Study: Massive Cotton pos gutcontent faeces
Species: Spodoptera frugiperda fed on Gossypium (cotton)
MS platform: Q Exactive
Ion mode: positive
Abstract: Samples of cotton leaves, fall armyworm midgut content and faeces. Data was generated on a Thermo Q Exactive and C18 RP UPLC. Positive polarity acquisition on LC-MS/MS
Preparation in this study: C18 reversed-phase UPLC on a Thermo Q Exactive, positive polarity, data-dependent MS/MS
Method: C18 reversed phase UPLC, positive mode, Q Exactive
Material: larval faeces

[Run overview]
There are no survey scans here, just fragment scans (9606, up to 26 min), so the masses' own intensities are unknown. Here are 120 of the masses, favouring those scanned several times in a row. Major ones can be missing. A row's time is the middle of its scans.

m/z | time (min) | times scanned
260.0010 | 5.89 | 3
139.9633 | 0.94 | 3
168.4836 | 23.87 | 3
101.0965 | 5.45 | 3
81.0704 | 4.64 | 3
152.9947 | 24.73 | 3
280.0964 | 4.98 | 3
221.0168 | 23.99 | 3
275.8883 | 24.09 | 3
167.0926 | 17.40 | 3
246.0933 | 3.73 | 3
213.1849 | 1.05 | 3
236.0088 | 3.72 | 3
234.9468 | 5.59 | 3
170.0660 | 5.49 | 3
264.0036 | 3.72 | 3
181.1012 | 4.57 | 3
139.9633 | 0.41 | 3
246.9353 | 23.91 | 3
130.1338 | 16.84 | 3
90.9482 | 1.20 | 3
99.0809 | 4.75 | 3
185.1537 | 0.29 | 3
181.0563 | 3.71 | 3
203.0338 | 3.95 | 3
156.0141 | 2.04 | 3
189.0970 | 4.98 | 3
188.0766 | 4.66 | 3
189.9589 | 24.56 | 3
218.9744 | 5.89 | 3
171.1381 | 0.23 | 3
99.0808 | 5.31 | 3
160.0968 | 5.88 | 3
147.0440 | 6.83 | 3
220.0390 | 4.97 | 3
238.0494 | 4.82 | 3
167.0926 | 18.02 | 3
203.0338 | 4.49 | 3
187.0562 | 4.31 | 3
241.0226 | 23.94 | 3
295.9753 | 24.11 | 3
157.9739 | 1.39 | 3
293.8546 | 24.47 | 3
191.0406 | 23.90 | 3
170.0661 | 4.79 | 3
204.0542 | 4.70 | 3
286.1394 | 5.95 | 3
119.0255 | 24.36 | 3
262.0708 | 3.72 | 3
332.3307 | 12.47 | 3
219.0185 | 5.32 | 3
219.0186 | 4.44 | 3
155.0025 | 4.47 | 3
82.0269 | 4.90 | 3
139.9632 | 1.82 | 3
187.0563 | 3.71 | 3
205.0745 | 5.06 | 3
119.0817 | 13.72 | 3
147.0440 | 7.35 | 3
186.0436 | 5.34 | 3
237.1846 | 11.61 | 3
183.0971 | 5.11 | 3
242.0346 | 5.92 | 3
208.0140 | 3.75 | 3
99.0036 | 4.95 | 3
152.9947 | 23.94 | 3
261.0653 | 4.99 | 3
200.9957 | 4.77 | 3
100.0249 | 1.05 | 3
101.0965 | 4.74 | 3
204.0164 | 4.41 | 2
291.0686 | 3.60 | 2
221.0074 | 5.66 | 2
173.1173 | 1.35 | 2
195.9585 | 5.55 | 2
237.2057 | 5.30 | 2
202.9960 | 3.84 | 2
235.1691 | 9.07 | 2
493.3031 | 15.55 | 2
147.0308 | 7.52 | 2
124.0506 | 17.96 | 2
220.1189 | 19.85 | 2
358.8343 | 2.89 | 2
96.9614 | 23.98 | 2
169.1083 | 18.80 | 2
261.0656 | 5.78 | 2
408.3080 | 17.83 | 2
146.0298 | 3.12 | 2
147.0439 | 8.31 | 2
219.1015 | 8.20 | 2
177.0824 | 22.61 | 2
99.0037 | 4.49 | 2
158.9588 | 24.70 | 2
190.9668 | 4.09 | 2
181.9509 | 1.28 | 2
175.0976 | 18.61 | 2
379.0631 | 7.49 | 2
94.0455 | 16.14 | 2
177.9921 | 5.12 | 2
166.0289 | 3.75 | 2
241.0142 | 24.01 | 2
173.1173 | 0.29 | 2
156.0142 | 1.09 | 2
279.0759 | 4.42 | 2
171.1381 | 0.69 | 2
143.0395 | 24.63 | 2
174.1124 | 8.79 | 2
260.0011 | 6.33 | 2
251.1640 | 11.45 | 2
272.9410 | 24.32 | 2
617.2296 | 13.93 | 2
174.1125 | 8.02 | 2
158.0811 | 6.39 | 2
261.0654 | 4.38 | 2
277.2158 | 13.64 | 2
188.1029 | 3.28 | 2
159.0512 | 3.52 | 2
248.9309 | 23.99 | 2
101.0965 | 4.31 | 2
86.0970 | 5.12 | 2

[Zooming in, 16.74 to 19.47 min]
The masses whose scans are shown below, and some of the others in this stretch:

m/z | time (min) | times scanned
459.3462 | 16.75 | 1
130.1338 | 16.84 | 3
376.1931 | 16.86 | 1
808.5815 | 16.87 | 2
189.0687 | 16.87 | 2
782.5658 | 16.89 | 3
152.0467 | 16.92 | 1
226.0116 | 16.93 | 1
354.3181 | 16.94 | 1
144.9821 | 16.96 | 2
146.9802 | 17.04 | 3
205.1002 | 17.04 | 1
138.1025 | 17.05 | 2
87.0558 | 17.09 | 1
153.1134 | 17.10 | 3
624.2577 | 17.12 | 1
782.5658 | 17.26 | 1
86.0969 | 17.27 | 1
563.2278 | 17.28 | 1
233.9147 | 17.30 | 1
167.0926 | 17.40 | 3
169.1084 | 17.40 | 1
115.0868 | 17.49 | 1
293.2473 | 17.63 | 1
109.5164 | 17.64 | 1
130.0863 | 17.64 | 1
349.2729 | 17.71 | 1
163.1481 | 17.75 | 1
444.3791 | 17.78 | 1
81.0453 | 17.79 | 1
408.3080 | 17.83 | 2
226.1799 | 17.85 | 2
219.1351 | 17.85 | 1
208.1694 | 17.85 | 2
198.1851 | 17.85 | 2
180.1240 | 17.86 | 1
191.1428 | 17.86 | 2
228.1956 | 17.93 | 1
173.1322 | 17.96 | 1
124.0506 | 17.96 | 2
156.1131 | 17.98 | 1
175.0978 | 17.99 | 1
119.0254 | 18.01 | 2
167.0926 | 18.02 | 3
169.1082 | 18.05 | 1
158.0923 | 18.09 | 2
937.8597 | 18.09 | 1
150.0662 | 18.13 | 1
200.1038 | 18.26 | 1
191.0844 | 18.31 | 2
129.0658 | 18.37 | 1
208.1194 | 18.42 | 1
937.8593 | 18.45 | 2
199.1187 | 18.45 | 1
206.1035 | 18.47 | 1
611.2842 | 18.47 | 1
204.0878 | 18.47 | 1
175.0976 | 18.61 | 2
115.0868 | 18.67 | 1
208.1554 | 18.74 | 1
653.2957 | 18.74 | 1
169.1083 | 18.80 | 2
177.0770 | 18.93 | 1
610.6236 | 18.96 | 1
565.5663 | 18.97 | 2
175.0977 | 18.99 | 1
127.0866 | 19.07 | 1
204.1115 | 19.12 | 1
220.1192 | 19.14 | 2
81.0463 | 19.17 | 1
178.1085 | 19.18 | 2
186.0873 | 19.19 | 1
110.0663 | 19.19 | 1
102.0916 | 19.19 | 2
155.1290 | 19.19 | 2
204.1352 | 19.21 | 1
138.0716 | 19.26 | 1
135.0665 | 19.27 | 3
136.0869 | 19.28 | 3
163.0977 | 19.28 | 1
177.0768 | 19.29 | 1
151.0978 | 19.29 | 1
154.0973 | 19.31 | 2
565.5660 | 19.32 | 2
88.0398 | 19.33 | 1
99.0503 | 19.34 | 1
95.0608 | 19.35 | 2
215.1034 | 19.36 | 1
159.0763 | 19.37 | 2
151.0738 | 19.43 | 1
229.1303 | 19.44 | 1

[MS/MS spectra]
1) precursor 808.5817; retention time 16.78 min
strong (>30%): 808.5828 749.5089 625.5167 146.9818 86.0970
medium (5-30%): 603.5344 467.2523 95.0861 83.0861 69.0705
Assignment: Likely formula C44H84NO8P ([M+Na]+, ion C44H84NNaO8P+). Confidence 0.71.
Fragment ions: 69.0705 C5H9+; 83.0861 C6H11+; 86.0970 C5H12N+; 95.0861 C7H11+; 146.9818 C2H5NaO4P+; 749.5089 C41H75NaO8P+ loss of C3H9N; 808.5828 C44H84NNaO8P+ precursor

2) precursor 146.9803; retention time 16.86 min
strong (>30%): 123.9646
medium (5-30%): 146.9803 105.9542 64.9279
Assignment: Likely magnesium adduct ion: MgC2H4N2O2Cl+. Confidence 0.69.

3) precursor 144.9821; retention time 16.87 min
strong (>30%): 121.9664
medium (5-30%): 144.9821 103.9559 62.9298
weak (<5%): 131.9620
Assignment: Reads as inorganic or metal-containing ion. Confidence 0.80.

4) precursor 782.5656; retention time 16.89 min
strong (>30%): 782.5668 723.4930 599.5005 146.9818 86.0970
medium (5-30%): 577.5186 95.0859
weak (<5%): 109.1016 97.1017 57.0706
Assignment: [M+Na]+ of PC 34:1, C42H82NO8P. Confidence 0.92.
Fragment ions: 57.0706 C4H9+; 86.0970 C5H12N+; 95.0859 C7H11+; 97.1017 C7H13+; 109.1016 C8H13+; 146.9818 C2H5NaO4P+; 599.5005 C37H68NaO4+; 723.4930 C39H73NaO8P+ loss of C3H9N; 782.5668 C42H82NNaO8P+ precursor

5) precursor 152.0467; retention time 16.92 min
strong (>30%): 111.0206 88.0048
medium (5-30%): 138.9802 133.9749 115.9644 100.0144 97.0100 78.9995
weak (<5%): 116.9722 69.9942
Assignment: Tentative composition C4H11NO3P+. Another ion of the same compound would help confirm this. Some main peaks are unassigned, so the spectrum may be mixed.

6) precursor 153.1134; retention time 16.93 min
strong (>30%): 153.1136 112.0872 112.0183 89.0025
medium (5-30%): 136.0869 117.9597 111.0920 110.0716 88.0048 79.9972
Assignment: The ion is C7H13N4+.

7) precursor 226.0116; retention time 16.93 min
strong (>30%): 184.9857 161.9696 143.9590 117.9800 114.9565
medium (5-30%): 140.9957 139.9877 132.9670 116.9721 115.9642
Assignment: Reads as inorganic or metal-containing ion. Confidence 0.80.

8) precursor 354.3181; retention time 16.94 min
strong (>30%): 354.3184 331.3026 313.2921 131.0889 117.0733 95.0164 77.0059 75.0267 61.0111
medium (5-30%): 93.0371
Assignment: No confident formula. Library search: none.

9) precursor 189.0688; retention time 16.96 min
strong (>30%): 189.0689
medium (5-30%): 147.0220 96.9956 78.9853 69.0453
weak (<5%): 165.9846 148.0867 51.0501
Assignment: Tentative composition C7H13N2O2S+. A better scan would help confirm this. Confidence 0.74.
Fragment ions: 69.0453 C3H5N2+; 78.9853 CH3O2S+; 147.0220 C4H7N2O2S+ loss of C3H6; 189.0689 C7H13N2O2S+ precursor

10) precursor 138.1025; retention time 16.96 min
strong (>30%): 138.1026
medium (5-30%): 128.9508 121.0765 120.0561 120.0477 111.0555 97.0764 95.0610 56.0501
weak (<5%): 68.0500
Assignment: The ion is C7H12N3+. A better scan would help confirm this. Confidence 0.98.
Fragment ions: 56.0501 C3H6N+ loss of C4H6N2; 68.0500 C4H6N+ loss of C3H6N2; 95.0610 C5H7N2+ loss of C2H5N; 97.0764 C5H9N2+ loss of C2H3N; 121.0765 C7H9N2+ loss of NH3; 138.1026 C7H12N3+ precursor

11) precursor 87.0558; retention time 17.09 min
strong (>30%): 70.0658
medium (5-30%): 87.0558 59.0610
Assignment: Fragments with one fitting formula: 59.0610 C2H7N2+. No confident formula. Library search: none.

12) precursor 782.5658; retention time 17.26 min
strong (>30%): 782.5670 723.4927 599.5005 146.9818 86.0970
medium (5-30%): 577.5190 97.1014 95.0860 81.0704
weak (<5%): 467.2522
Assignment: Tentative composition C42H82NNaO8P+. Confidence 0.64.
Fragment ions: 81.0704 C6H9+; 86.0970 C5H12N+; 95.0860 C7H11+; 97.1014 C7H13+; 146.9818 C2H5NaO4P+; 599.5005 C37H68NaO4+; 723.4927 C39H73NaO8P+ loss of C3H9N; 782.5670 C42H82NNaO8P+ precursor

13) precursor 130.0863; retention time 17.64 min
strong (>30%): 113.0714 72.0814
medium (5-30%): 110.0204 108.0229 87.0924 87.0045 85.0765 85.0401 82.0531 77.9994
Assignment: Likely formula C6H11NO2 ([M+H]+, ion C6H12NO2+). Some main peaks are unassigned, so the spectrum may be mixed.

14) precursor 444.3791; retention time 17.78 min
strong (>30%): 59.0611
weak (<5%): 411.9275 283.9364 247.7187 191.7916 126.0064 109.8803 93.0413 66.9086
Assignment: Fragments with one fitting formula: 59.0611 C2H7N2+. Ranked ion formulas (unconfirmed): C24H50N3O4+, score 0.30. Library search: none.

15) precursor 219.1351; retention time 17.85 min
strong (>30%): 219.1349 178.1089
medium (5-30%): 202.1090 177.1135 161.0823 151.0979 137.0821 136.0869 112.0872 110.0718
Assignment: The ion is C10H15N6+. Confidence 0.97.
Fragment ions: 110.0718 C5H8N3+; 112.0872 C5H10N3+; 136.0869 C7H10N3+ loss of C3H5N3; 137.0821 C6H9N4+ loss of C4H6N2; 151.0979 C7H11N4+ loss of C3H4N2; 161.0823 C8H9N4+ loss of C2H6N2; 178.1089 C8H12N5+ loss of C2H3N; 202.1090 C10H12N5+ loss of NH3; 219.1349 C10H15N6+ precursor

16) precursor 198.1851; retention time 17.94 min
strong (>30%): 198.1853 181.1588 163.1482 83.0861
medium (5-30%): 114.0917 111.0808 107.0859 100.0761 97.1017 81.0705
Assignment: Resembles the [M+H-H2O]+ spectrum of 12-Hydroxy lauric acid (O=C(O)CCCCCCCCCCCO, m/z 199.1693); the precursor differs by +HN -O. Ion formula C12H24NO+. Probably O replaced by NH (such as acid to amide); the site is not known.
Fragment ions: 81.0705 C6H9+; 83.0861 C6H11+; 97.1017 C7H13+; 100.0761 C5H10NO+ loss of C7H14; 107.0859 C8H11+; 111.0808 C7H11O+ loss of C5H13N; 114.0917 C6H12NO+ loss of C6H12; 163.1482 C12H19+ loss of H2O + NH3; 181.1588 C12H21O+ loss of NH3; 198.1853 C12H24NO+ precursor

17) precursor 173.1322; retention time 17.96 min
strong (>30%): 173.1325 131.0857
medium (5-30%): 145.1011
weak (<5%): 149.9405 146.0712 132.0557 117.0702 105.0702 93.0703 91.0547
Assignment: The ion is C13H17+. Confidence 0.99.
Fragment ions: 91.0547 C7H7+ loss of C6H10; 93.0703 C7H9+ loss of C6H8; 105.0702 C8H9+ loss of C5H8; 117.0702 C9H9+ loss of C4H8; 131.0857 C10H11+ loss of C3H6; 145.1011 C11H13+ loss of C2H4; 173.1325 C13H17+ precursor

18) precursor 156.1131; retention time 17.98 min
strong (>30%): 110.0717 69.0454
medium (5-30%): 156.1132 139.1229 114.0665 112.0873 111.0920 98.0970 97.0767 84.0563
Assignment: The ion is C7H14N3O+. Confidence 0.99.
Fragment ions: 69.0454 C3H5N2+ loss of C4H9NO; 84.0563 C3H6N3+ loss of C4H8O; 97.0767 C5H9N2+ loss of C2H5NO; 98.0970 C6H12N+ loss of CH2N2O; 110.0717 C5H8N3+ loss of C2H6O; 111.0920 C6H11N2+ loss of CH3NO; 112.0873 C5H10N3+ loss of C2H4O; 114.0665 C4H8N3O+ loss of C3H6; 156.1132 C7H14N3O+ precursor

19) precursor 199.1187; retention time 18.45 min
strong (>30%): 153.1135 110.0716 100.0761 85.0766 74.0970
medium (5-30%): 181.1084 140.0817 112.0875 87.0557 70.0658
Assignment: Likely formula C8H14N4O2 ([M+H]+, ion C8H15N4O2+). Confidence 0.74.
Fragment ions: 70.0658 C4H8N+; 74.0970 C4H12N+; 85.0766 C4H9N2+; 87.0557 C3H7N2O+; 100.0761 C5H10NO+ loss of C3H5N3O; 110.0716 C5H8N3+ loss of C3H7NO2; 112.0875 C5H10N3+ loss of C3H5NO2; 140.0817 C6H10N3O+ loss of C2H5NO; 153.1135 C7H13N4+ loss of CH2O2; 181.1084 C8H13N4O+ loss of H2O

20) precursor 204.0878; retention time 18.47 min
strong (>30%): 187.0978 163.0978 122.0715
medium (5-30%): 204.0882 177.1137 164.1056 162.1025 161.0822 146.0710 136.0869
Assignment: Losses from the precursor: HNCO to 161.0822. Fragments with one fitting formula: 136.0869 C7H10N3+, 122.0715 C6H8N3+. No confident formula. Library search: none.

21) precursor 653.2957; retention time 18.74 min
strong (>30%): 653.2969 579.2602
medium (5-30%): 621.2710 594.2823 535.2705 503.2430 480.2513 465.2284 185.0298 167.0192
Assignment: Likely formula C37H40N4O7 ([M+H]+, ion C37H41N4O7+). Confidence 0.93.
Possible structures for C37H40N4O7 [M+H]+ (probability): C=Cc1c(C)c2cc3nc(c4c5nc(cc6[nH]c(cc1[nH]2)c(C)c6CC)C(C)=C5C(=O)OC4(OC)C(=O)OC)C(CCC(=O)OC)C3C 0.30; C=Cc1c2[nH]c(c1C)C=C1N=C(C(=C(O)C(=O)OC)C3=NC(=CC4=NC(=C2)C(C)=C4CC)C(C)=C3C(=O)OC)C(CCC(=O)OC)C1C 0.24; CCC1=C(C=O)c2cc3[nH]c(cc4nc(c5c6[nH]c(cc1n2)c(C)c6C(=O)C5(OC)C(=O)OC)C(CCC(=O)OC)C4C)c(C)c3CC (in silico) 0.03; something else 0.43
Fragment ions: 167.0192 C4H7O7+; 480.2513 C27H34N3O5+; 579.2602 C34H35N4O5+ loss of C3H6O2; 621.2710 C36H37N4O6+ loss of CH4O; 653.2969 C37H41N4O7+ precursor

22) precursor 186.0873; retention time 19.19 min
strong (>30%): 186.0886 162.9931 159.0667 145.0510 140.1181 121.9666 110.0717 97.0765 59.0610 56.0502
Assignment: Fragments with one fitting formula: 110.0717 C5H8N3+, 97.0765 C5H9N2+, 59.0610 C2H7N2+, 56.0502 C3H6N+. No confident formula. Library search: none.

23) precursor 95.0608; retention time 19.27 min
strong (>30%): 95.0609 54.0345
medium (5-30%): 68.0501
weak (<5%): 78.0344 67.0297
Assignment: The ion is C5H7N2+. Confidence 1.00.
Fragment ions: 54.0345 C3H4N+ loss of C2H3N; 68.0501 C4H6N+ loss of HCN; 78.0344 C5H4N+ loss of NH3; 95.0609 C5H7N2+ precursor

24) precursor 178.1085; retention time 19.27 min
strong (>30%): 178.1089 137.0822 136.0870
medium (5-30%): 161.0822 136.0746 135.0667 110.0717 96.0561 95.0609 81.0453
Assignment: The ion is C8H12N5+. Confidence 1.00.
Fragment ions: 81.0453 C4H5N2+ loss of C4H7N3; 95.0609 C5H7N2+ loss of C3H5N3; 96.0561 C4H6N3+ loss of C4H6N2; 110.0717 C5H8N3+ loss of C3H4N2; 135.0667 C6H7N4+ loss of C2H5N; 136.0746 C6H8N4+•; 136.0870 C7H10N3+ loss of CH2N2; 137.0822 C6H9N4+ loss of C2H3N; 161.0822 C8H9N4+ loss of NH3; 178.1089 C8H12N5+ precursor

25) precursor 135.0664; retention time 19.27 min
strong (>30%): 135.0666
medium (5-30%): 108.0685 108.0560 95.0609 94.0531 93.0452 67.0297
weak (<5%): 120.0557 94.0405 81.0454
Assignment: The ion is C6H7N4+. Confidence 1.00.
Fragment ions: 67.0297 C3H3N2+ loss of C3H4N2; 81.0454 C4H5N2+ loss of C2H2N2; 93.0452 C5H5N2+ loss of CH2N2; 94.0405 C4H4N3+ loss of C2H3N; 94.0531 C5H6N2+•; 95.0609 C5H7N2+ loss of CN2; 108.0560 C5H6N3+ loss of HCN; 135.0666 C6H7N4+ precursor

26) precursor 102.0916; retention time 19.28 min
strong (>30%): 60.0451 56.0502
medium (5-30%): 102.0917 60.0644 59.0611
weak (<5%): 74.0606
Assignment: The ion is C5H12NO+. Confidence 0.99.
Fragment ions: 56.0502 C3H6N+ loss of C2H6O; 60.0451 C2H6NO+ loss of C3H6; 102.0917 C5H12NO+ precursor

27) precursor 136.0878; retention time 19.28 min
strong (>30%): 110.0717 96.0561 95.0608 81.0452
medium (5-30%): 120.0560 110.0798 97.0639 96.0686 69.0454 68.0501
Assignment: The ion is C7H10N3+. Confidence 0.91.
Fragment ions: 68.0501 C4H6N+ loss of C3H4N2; 69.0454 C3H5N2+ loss of C4H5N; 81.0452 C4H5N2+ loss of C3H5N; 95.0608 C5H7N2+ loss of C2H3N; 96.0561 C4H6N3+ loss of C3H4; 110.0717 C5H8N3+ loss of C2H2; 120.0560 C6H6N3+ loss of CH4

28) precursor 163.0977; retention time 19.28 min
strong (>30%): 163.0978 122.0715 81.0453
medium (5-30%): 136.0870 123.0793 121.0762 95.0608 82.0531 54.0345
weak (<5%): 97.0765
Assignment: The ion is C8H11N4+. Confidence 1.00.
Fragment ions: 54.0345 C3H4N+; 81.0453 C4H5N2+ loss of C4H6N2; 95.0608 C5H7N2+ loss of C3H4N2; 97.0765 C5H9N2+ loss of C3H2N2; 121.0762 C7H9N2+ loss of CH2N2; 122.0715 C6H8N3+ loss of C2H3N; 123.0793 C6H9N3+•; 136.0870 C7H10N3+ loss of HCN; 163.0978 C8H11N4+ precursor

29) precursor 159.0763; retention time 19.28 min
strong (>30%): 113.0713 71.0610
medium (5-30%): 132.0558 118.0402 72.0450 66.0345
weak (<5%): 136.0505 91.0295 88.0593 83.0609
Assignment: Likely formula C6H10N2O3 ([M+H]+, ion C6H11N2O3+). Confidence 0.96.
Possible structures for C6H10N2O3 [M+H]+ (probability): 5-hydroxyectoine, CC1=NC(C(=O)O)C(O)CN1 0.27; 7-oxo-1,4-diazepane-2-carboxylic acid, O=C1CCNCC(C(=O)O)N1 0.04; something else 0.69
Fragment ions: 66.0345 C4H4N+ loss of C2H7NO3; 71.0610 C3H7N2+ loss of C3H4O3; 72.0450 C3H6NO+ loss of C3H5NO2; 113.0713 C5H9N2O+ loss of CH2O2

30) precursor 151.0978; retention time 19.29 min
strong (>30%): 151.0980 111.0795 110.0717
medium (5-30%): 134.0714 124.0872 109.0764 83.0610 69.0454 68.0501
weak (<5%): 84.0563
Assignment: The ion is C7H11N4+. Confidence 0.99.
Fragment ions: 68.0501 C4H6N+ loss of C3H5N3; 69.0454 C3H5N2+ loss of C4H6N2; 83.0610 C4H7N2+ loss of C3H4N2; 84.0563 C3H6N3+ loss of C4H5N; 109.0764 C6H9N2+ loss of CH2N2; 110.0717 C5H8N3+ loss of C2H3N; 124.0872 C6H10N3+ loss of HCN; 134.0714 C7H8N3+ loss of NH3; 151.0980 C7H11N4+ precursor

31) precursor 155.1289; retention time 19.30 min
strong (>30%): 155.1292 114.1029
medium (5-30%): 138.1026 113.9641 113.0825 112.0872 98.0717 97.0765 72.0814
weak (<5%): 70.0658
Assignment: The ion is C7H15N4+. Confidence 1.00.
Fragment ions: 70.0658 C4H8N+ loss of C3H7N3; 72.0814 C4H10N+ loss of C3H5N3; 97.0765 C5H9N2+ loss of C2H6N2; 98.0717 C4H8N3+ loss of C3H7N; 112.0872 C5H10N3+ loss of C2H5N; 113.0825 C4H9N4+ loss of C3H6; 114.1029 C5H12N3+ loss of C2H3N; 138.1026 C7H12N3+ loss of NH3; 155.1292 C7H15N4+ precursor

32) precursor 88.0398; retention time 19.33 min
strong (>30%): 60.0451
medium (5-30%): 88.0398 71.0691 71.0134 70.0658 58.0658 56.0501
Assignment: Likely formula C3H5NO2 ([M+H]+, ion C3H6NO2+). Confidence 0.84.
Possible structures for C3H5NO2 [M+H]+ (probability): Dehydroalanine, C=C(N)C(=O)O 0.13; 2-Oxazolidinone, O=C1NCCO1 0.13; Pyruvamide, CC(=O)C(N)=O 0.12; 2-iminiopropanoate, CC(=N)C(=O)O 0.06; 3-hydroxy-3-methylaziridin-2-one, CC1(O)NC1=O 0.03; something else 0.53
Fragment ions: 60.0451 C2H6NO+ loss of CO; 71.0134 C3H3O2+ loss of NH3; 88.0398 C3H6NO2+ precursor

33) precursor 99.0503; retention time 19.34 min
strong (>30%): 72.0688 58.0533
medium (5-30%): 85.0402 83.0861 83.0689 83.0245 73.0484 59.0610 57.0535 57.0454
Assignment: No confident formula. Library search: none.

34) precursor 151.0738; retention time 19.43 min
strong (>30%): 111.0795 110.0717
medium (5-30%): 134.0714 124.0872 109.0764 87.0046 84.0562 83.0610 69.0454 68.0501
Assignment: Fragments with one fitting formula: 134.0714 C7H8N3+, 110.0717 C5H8N3+, 109.0764 C6H9N2+, 83.0610 C4H7N2+. No confident formula. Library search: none.

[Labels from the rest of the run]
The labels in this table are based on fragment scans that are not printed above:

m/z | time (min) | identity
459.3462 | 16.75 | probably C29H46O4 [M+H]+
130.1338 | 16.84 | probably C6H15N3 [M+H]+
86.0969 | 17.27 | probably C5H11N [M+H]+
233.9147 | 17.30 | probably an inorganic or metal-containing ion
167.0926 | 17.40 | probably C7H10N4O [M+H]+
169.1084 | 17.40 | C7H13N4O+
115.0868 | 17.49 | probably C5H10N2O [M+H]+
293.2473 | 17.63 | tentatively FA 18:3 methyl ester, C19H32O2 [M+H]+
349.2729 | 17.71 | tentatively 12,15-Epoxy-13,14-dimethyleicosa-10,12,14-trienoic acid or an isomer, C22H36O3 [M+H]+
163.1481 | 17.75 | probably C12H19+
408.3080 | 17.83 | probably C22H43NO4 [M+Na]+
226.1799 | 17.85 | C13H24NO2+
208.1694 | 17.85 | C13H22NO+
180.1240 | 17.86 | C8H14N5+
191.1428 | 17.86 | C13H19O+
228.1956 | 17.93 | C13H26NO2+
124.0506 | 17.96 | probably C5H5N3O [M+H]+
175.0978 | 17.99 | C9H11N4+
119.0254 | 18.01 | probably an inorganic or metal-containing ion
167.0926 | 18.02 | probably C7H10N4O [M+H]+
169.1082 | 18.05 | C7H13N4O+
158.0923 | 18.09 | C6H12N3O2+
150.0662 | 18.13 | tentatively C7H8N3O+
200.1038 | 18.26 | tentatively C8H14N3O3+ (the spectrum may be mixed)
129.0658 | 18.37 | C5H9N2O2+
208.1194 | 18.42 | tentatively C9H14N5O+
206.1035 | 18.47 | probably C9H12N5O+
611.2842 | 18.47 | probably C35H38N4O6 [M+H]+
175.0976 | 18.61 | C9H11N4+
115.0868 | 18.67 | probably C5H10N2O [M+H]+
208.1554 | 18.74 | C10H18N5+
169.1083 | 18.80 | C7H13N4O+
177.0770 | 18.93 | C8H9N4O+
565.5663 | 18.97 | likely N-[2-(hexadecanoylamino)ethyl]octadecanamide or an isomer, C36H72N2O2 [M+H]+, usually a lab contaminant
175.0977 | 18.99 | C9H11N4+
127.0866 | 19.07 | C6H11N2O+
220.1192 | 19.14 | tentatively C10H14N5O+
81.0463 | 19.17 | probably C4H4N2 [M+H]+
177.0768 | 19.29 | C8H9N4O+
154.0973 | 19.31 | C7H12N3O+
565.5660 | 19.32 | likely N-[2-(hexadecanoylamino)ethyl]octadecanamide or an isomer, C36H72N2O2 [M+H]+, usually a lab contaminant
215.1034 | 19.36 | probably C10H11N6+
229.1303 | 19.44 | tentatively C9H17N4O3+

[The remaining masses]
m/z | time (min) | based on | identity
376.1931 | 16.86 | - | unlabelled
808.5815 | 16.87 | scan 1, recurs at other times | probably C44H84NO8P [M+Na]+ (perhaps background, or a peak's tail)
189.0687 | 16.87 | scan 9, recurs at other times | tentatively C7H13N2O2S+ (perhaps background, or a peak's tail)
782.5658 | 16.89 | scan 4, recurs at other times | PC 34:1, C42H82NO8P [M+Na]+ (perhaps background, or a peak's tail)
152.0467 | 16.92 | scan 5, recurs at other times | tentatively C4H11NO3P+ (the spectrum may be mixed) (perhaps background, or a peak's tail)
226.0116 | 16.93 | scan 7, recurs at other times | probably an inorganic or metal-containing ion (perhaps background, or a peak's tail)
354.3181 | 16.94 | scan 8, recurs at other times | unlabelled (perhaps background, or a peak's tail)
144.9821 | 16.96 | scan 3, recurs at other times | probably an inorganic or metal-containing ion (perhaps background, or a peak's tail)
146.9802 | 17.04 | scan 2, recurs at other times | probably a magnesium adduct ion (perhaps background, or a peak's tail)
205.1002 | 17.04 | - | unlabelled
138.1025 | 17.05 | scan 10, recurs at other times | probably C7H12N3+ (perhaps background, or a peak's tail)
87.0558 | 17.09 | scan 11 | unlabelled
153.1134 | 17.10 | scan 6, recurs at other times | probably C7H13N4+ (perhaps background, or a peak's tail)
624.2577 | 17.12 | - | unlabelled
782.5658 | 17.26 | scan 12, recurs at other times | tentatively C42H82NNaO8P+ (perhaps background, or a peak's tail)
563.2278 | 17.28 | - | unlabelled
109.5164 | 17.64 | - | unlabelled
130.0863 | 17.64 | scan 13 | probably C6H11NO2 [M+H]+ (the spectrum may be mixed)
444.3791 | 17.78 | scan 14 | unlabelled
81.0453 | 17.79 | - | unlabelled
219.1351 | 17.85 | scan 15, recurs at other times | C10H15N6+ (perhaps background, or a peak's tail)
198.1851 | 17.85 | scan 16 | C12H24NO+
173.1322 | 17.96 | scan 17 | C13H17+
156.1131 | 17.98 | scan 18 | C7H14N3O+
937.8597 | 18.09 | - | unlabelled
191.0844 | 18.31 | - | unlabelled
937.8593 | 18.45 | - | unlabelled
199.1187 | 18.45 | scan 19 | probably C8H14N4O2 [M+H]+
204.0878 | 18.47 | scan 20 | unlabelled
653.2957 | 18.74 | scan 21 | probably C37H40N4O7 [M+H]+
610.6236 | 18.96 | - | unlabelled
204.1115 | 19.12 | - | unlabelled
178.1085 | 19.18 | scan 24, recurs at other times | C8H12N5+ (perhaps background, or a peak's tail)
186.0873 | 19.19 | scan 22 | unlabelled
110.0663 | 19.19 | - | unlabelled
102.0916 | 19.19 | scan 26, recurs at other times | C5H12NO+ (perhaps background, or a peak's tail)
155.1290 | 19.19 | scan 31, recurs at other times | C7H15N4+ (perhaps background, or a peak's tail)
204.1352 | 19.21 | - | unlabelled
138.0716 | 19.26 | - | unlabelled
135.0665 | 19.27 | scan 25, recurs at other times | C6H7N4+ (perhaps background, or a peak's tail)
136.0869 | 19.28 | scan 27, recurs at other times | C7H10N3+ (perhaps background, or a peak's tail)
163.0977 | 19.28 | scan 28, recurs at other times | C8H11N4+ (perhaps background, or a peak's tail)
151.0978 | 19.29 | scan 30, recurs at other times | C7H11N4+ (perhaps background, or a peak's tail)
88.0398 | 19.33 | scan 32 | probably C3H5NO2 [M+H]+
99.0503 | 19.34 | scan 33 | unlabelled
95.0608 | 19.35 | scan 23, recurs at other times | C5H7N2+ (perhaps background, or a peak's tail)
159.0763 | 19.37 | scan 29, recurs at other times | probably C6H10N2O3 [M+H]+ (perhaps background, or a peak's tail)
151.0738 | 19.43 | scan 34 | unlabelled